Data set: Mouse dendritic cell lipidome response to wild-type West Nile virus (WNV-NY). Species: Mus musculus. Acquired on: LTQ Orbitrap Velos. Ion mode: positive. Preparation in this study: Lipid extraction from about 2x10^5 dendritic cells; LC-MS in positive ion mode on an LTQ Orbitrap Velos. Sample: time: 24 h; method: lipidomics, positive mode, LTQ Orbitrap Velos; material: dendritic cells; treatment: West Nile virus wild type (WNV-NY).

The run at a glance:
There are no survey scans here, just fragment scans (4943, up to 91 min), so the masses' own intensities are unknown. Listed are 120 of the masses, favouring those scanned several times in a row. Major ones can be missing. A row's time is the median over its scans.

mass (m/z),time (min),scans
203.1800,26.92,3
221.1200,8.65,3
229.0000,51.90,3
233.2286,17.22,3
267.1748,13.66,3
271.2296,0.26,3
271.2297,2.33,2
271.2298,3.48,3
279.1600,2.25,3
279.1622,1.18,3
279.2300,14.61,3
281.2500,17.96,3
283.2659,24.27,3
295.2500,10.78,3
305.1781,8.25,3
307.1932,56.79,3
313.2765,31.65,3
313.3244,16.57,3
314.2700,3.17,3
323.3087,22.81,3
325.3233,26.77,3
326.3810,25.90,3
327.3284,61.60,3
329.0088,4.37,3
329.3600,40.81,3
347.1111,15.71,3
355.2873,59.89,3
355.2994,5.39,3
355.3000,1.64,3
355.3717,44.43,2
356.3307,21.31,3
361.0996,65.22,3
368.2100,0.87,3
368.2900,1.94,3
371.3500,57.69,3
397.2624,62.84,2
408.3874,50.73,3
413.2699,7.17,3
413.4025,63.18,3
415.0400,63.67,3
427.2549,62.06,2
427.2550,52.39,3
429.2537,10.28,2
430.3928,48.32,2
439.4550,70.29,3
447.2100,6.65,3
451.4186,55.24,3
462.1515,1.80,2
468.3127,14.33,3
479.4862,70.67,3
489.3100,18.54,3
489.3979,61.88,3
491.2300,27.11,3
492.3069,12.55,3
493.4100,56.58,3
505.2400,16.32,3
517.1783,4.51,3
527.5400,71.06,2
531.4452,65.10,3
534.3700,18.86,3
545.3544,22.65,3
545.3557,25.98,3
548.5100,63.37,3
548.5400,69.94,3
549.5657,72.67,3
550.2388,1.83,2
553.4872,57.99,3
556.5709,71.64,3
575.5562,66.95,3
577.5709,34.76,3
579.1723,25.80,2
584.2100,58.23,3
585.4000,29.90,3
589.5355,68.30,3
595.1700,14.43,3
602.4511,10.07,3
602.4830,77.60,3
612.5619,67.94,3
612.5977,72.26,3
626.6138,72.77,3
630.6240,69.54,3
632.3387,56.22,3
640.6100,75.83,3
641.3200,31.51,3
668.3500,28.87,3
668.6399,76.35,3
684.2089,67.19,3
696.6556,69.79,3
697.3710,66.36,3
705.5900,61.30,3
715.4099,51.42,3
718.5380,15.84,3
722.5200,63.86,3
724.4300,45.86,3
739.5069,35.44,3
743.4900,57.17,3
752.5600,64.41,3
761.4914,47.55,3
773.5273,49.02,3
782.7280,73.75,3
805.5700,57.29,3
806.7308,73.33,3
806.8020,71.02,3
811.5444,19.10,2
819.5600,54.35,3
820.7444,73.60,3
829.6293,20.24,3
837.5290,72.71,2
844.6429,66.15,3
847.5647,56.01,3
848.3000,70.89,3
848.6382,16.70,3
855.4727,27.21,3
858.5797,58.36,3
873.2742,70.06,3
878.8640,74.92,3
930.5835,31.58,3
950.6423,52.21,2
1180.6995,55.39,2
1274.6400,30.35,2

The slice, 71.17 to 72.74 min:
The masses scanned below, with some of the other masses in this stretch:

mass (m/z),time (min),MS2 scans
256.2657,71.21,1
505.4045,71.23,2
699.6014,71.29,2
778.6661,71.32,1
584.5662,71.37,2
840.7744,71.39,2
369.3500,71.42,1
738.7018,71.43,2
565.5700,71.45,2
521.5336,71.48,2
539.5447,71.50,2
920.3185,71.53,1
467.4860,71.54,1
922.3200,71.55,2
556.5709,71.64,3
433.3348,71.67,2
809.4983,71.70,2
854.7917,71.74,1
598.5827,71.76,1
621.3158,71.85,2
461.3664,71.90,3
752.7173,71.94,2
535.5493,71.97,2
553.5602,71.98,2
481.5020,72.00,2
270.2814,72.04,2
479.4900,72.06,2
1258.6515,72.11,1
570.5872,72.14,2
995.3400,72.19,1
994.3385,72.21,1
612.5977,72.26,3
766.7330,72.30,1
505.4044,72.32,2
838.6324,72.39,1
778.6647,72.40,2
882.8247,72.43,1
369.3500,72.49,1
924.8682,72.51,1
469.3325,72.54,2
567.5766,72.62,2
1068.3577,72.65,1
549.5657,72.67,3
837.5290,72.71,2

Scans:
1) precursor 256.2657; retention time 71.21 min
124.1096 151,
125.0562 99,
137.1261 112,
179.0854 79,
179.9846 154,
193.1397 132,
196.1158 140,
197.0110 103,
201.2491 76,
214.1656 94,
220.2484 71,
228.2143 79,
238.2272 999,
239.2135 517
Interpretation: Ion formula probably C16H34NO+. Some main peaks are unassigned, so the spectrum may be mixed.

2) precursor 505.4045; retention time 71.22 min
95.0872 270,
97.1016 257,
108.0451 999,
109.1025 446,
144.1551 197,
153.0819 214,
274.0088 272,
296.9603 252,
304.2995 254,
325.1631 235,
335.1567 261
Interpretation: Ion formula probably C30H53N2O4+. Estimated probability 0.51.
Assigned peaks: 95.0872: C7H11+; 97.1016: C7H13+; 108.0451: C6H6NO+; 109.1025: C8H13+

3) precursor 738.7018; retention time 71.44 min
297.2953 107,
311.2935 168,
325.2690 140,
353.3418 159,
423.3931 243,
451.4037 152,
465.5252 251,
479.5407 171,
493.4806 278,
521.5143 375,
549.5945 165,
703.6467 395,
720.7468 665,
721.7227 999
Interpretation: Ion formula probably C46H92NO5+. A better scan would help confirm this.

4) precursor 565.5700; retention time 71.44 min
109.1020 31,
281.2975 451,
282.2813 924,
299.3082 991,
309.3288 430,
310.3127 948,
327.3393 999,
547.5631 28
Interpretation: [M+H]+ of C36H72N2O2; probably N-[2-(hexadecanoylamino)ethyl]octadecanamide, CCCCCCCCCCCCCCCCCC(=O)NCCNC(=O)CCCCCCCCCCCCCCC or a near isomer. Estimated probability 0.72.
Assigned peaks: 281.2975: C18H37N2+; 282.2813: C18H36NO+; 299.3082: C18H39N2O+; 309.3288: C20H41N2+; 310.3127: C20H40NO+; 327.3393: C20H43N2O+

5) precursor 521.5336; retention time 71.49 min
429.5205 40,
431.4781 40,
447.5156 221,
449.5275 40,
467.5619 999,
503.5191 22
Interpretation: Likely inorganic or metal-containing ion. Estimated probability 0.80.

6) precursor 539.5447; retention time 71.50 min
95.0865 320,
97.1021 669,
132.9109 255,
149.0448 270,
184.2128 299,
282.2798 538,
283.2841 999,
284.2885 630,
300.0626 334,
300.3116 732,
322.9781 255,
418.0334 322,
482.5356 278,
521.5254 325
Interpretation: Small ions: 97.1021 C7H13+, 95.0865 C7H11+.

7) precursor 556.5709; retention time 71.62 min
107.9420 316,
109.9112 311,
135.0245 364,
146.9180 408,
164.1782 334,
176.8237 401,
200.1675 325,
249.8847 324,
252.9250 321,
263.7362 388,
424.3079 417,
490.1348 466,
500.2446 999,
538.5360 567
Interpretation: Ion formula probably C35H74NO3+. A better scan would help confirm this.

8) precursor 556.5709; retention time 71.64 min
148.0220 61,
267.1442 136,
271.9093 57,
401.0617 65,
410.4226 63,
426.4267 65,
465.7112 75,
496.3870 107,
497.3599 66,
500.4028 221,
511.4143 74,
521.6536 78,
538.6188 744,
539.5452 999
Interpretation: Ion formula probably C35H74NO3+.

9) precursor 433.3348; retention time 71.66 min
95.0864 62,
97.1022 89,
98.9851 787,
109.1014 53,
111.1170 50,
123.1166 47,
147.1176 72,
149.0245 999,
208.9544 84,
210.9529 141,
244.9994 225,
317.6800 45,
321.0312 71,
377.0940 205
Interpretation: Small ions: 147.1176 C11H15+, 97.1022 C7H13+, 95.0864 C7H11+.

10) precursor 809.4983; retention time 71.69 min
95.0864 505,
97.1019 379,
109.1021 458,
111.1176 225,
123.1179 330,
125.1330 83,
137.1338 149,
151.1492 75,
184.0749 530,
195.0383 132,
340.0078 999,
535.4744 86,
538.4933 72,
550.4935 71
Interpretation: Small ions: 151.1492 C11H19+, 137.1338 C10H17+, 125.1330 C9H17+, 123.1179 C9H15+, 111.1176 C8H15+, 109.1021 C8H13+, 97.1019 C7H13+, 95.0864 C7H11+.

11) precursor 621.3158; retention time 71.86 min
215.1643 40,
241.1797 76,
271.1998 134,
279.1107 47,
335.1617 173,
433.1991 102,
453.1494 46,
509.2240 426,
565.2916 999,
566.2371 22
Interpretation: The ion is C33H51O7P2+. A better scan would help confirm this. Some main peaks are unassigned, so the spectrum may be mixed.

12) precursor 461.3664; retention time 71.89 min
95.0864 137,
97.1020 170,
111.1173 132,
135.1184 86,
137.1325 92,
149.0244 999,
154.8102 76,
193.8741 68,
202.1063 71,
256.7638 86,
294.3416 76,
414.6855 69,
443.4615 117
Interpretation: Ion formula probably C29H49O4+. Estimated probability 0.82.
Assigned peaks: 95.0864: C7H11+; 97.1020: C7H13+; 111.1173: C8H15+; 135.1184: C10H15+; 149.0244: C8H5O3+
Structure candidates for C29H48O4 [M+H]+, most likely first: 2-henicosoxycarbonylbenzoic acid, CCCCCCCCCCCCCCCCCCCCCOC(=O)c1ccccc1C(=O)O 0.10; 1-O-decyl 2-O-undecyl benzene-1,2-dicarboxylate, CCCCCCCCCCCOC(=O)c1ccccc1C(=O)OCCCCCCCCCC 0.07; something else 0.83

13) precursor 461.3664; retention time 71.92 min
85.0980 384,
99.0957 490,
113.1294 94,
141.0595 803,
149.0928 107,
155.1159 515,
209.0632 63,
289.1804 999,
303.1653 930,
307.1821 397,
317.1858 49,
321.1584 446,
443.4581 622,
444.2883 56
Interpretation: Ion formula probably C29H49O4+. A better scan would help confirm this. Some main peaks are unassigned, so the spectrum may be mixed.

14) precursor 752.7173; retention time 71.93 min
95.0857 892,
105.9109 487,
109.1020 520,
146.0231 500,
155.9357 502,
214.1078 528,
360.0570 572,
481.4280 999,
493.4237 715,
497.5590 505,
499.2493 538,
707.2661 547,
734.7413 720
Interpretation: Ion formula probably C47H94NO5+. A better scan would help confirm this.

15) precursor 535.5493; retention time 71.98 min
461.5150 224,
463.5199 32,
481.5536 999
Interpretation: Likely inorganic or metal-containing ion. A better scan would help confirm this. Estimated probability 0.78.

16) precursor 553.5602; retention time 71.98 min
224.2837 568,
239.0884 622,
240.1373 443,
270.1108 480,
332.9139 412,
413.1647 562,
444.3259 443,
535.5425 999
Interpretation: Ion formula probably C36H73O3+. Another ion of the same compound would help confirm this.

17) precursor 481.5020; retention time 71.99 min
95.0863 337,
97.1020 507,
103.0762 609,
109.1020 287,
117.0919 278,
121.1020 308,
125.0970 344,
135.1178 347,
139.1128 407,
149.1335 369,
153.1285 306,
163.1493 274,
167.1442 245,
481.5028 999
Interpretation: Ion formula probably C32H65O2+. Estimated probability 0.81.
Assigned peaks: 95.0863: C7H11+; 97.1020: C7H13+; 103.0762: C5H11O2+; 109.1020: C8H13+; 117.0919: C6H13O2+; 121.1020: C9H13+; 125.0970: C8H13O+; 135.1178: C10H15+; 139.1128: C9H15O+; 149.1335: C11H17+; 153.1285: C10H17O+; 163.1493: C12H19+; 167.1442: C11H19O+; 481.5028: C32H65O2+ precursor

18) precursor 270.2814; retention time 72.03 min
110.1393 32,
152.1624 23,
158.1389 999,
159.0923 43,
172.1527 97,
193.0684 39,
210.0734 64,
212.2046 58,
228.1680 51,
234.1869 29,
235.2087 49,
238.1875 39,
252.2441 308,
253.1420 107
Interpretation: Ion formula probably C17H36NO+. Some main peaks are unassigned, so the spectrum may be mixed.

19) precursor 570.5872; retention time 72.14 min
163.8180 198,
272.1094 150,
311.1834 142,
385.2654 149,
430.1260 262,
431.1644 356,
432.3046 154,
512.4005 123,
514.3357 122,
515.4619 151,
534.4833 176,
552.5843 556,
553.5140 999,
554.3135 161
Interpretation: Ion formula probably C36H76NO3+.

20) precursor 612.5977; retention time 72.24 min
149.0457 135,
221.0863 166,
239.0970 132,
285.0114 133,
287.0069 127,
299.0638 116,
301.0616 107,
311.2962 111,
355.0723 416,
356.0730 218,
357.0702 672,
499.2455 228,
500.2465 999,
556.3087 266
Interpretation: Ion formula probably C38H78NO4+. A better scan would help confirm this. Some main peaks are unassigned, so the spectrum may be mixed.

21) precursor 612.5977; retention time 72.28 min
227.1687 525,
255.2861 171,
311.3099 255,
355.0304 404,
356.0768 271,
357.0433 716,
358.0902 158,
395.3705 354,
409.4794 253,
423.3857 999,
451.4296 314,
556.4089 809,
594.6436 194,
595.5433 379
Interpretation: Ion formula probably C38H78NO4+. Some main peaks are unassigned, so the spectrum may be mixed.

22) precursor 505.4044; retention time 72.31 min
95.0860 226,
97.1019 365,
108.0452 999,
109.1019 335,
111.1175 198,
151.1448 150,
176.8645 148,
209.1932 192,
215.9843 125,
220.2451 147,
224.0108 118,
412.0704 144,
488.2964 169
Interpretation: Small ions: 111.1175 C8H15+, 109.1019 C8H13+, 108.0452 C6H6NO+, 97.1019 C7H13+, 95.0860 C7H11+. Formula candidates: C30H53N2O4+ 0.33.

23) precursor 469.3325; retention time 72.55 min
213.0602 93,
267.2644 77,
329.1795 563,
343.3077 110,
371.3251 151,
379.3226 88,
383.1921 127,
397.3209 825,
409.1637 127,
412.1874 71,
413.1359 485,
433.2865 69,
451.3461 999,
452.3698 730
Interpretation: Ion formula probably C28H46NaO4+. Another ion of the same compound would help confirm this.

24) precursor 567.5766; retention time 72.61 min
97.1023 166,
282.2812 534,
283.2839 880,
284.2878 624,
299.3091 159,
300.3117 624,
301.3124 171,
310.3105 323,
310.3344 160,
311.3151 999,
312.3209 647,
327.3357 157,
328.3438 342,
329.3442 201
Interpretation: Ion formula probably C36H73N2O2+. What was isolated is the M+2 isotope of that ion.

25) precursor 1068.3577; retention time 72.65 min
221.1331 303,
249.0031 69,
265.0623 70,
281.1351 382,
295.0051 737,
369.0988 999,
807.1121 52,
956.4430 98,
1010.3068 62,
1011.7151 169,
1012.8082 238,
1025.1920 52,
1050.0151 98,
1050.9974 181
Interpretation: Likely siloxane background ion. A better scan would help confirm this. Estimated probability 0.93.

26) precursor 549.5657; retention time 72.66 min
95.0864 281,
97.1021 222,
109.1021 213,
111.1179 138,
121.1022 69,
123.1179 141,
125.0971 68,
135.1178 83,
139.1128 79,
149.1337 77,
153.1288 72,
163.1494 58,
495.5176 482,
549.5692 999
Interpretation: Likely inorganic or metal-containing ion. A better scan would help confirm this. Estimated probability 0.78.

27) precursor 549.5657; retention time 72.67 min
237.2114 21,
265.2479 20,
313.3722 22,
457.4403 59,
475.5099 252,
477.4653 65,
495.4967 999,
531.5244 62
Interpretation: Likely inorganic or metal-containing ion. A better scan would help confirm this. Estimated probability 0.78.

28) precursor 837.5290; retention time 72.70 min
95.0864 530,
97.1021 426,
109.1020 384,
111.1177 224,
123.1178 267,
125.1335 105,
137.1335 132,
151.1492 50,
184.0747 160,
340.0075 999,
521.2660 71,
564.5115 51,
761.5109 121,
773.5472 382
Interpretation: Small ions: 137.1335 C10H17+, 125.1335 C9H17+, 123.1178 C9H15+, 111.1177 C8H15+, 109.1020 C8H13+, 97.1021 C7H13+, 95.0864 C7H11+.

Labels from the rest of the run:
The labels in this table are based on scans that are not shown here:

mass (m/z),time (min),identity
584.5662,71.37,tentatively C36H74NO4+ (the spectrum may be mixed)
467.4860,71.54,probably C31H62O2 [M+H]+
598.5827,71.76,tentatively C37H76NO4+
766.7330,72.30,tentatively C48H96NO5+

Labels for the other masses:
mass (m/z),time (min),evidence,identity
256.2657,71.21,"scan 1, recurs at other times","tentatively C16H34NO+ (the spectrum may be mixed) (perhaps background, or a peak's tail)"
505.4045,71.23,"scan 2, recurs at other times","tentatively C30H53N2O4+ (perhaps background, or a peak's tail)"
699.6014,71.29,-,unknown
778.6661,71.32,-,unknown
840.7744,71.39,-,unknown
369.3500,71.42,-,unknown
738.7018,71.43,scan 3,tentatively C46H92NO5+
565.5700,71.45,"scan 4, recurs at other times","likely N-[2-(hexadecanoylamino)ethyl]octadecanamide or an isomer, C36H72N2O2 [M+H]+, usually a lab contaminant (perhaps background, or a peak's tail)"
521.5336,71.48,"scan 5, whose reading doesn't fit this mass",unknown
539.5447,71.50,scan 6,unknown
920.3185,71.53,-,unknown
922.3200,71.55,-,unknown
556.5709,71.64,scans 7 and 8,tentatively C35H74NO3+
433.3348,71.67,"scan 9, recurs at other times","unknown (perhaps background, or a peak's tail)"
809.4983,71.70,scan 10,unknown
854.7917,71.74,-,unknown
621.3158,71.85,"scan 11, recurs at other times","probably C33H51O7P2+ (the spectrum may be mixed) (perhaps background, or a peak's tail)"
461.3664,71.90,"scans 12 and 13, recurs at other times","tentatively C29H49O4+ (perhaps background, or a peak's tail)"
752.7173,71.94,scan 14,tentatively C47H94NO5+
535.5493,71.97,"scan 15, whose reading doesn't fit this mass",unknown
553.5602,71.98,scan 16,tentatively C36H73O3+
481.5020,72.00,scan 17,tentatively C32H65O2+
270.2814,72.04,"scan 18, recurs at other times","tentatively C17H36NO+ (the spectrum may be mixed) (perhaps background, or a peak's tail)"
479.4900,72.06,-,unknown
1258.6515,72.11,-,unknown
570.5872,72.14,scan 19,tentatively C36H76NO3+
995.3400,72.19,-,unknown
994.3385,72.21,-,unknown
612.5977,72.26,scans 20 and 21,tentatively C38H78NO4+ (the spectrum may be mixed)
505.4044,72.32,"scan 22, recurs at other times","unknown (perhaps background, or a peak's tail)"
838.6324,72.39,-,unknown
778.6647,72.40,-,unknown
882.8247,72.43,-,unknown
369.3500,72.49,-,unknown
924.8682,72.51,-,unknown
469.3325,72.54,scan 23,tentatively C28H46NaO4+
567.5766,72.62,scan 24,perhaps an isotope peak of C36H73N2O2+
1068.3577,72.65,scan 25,probably a siloxane background ion
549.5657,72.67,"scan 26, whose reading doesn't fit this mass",unknown
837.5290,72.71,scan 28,unknown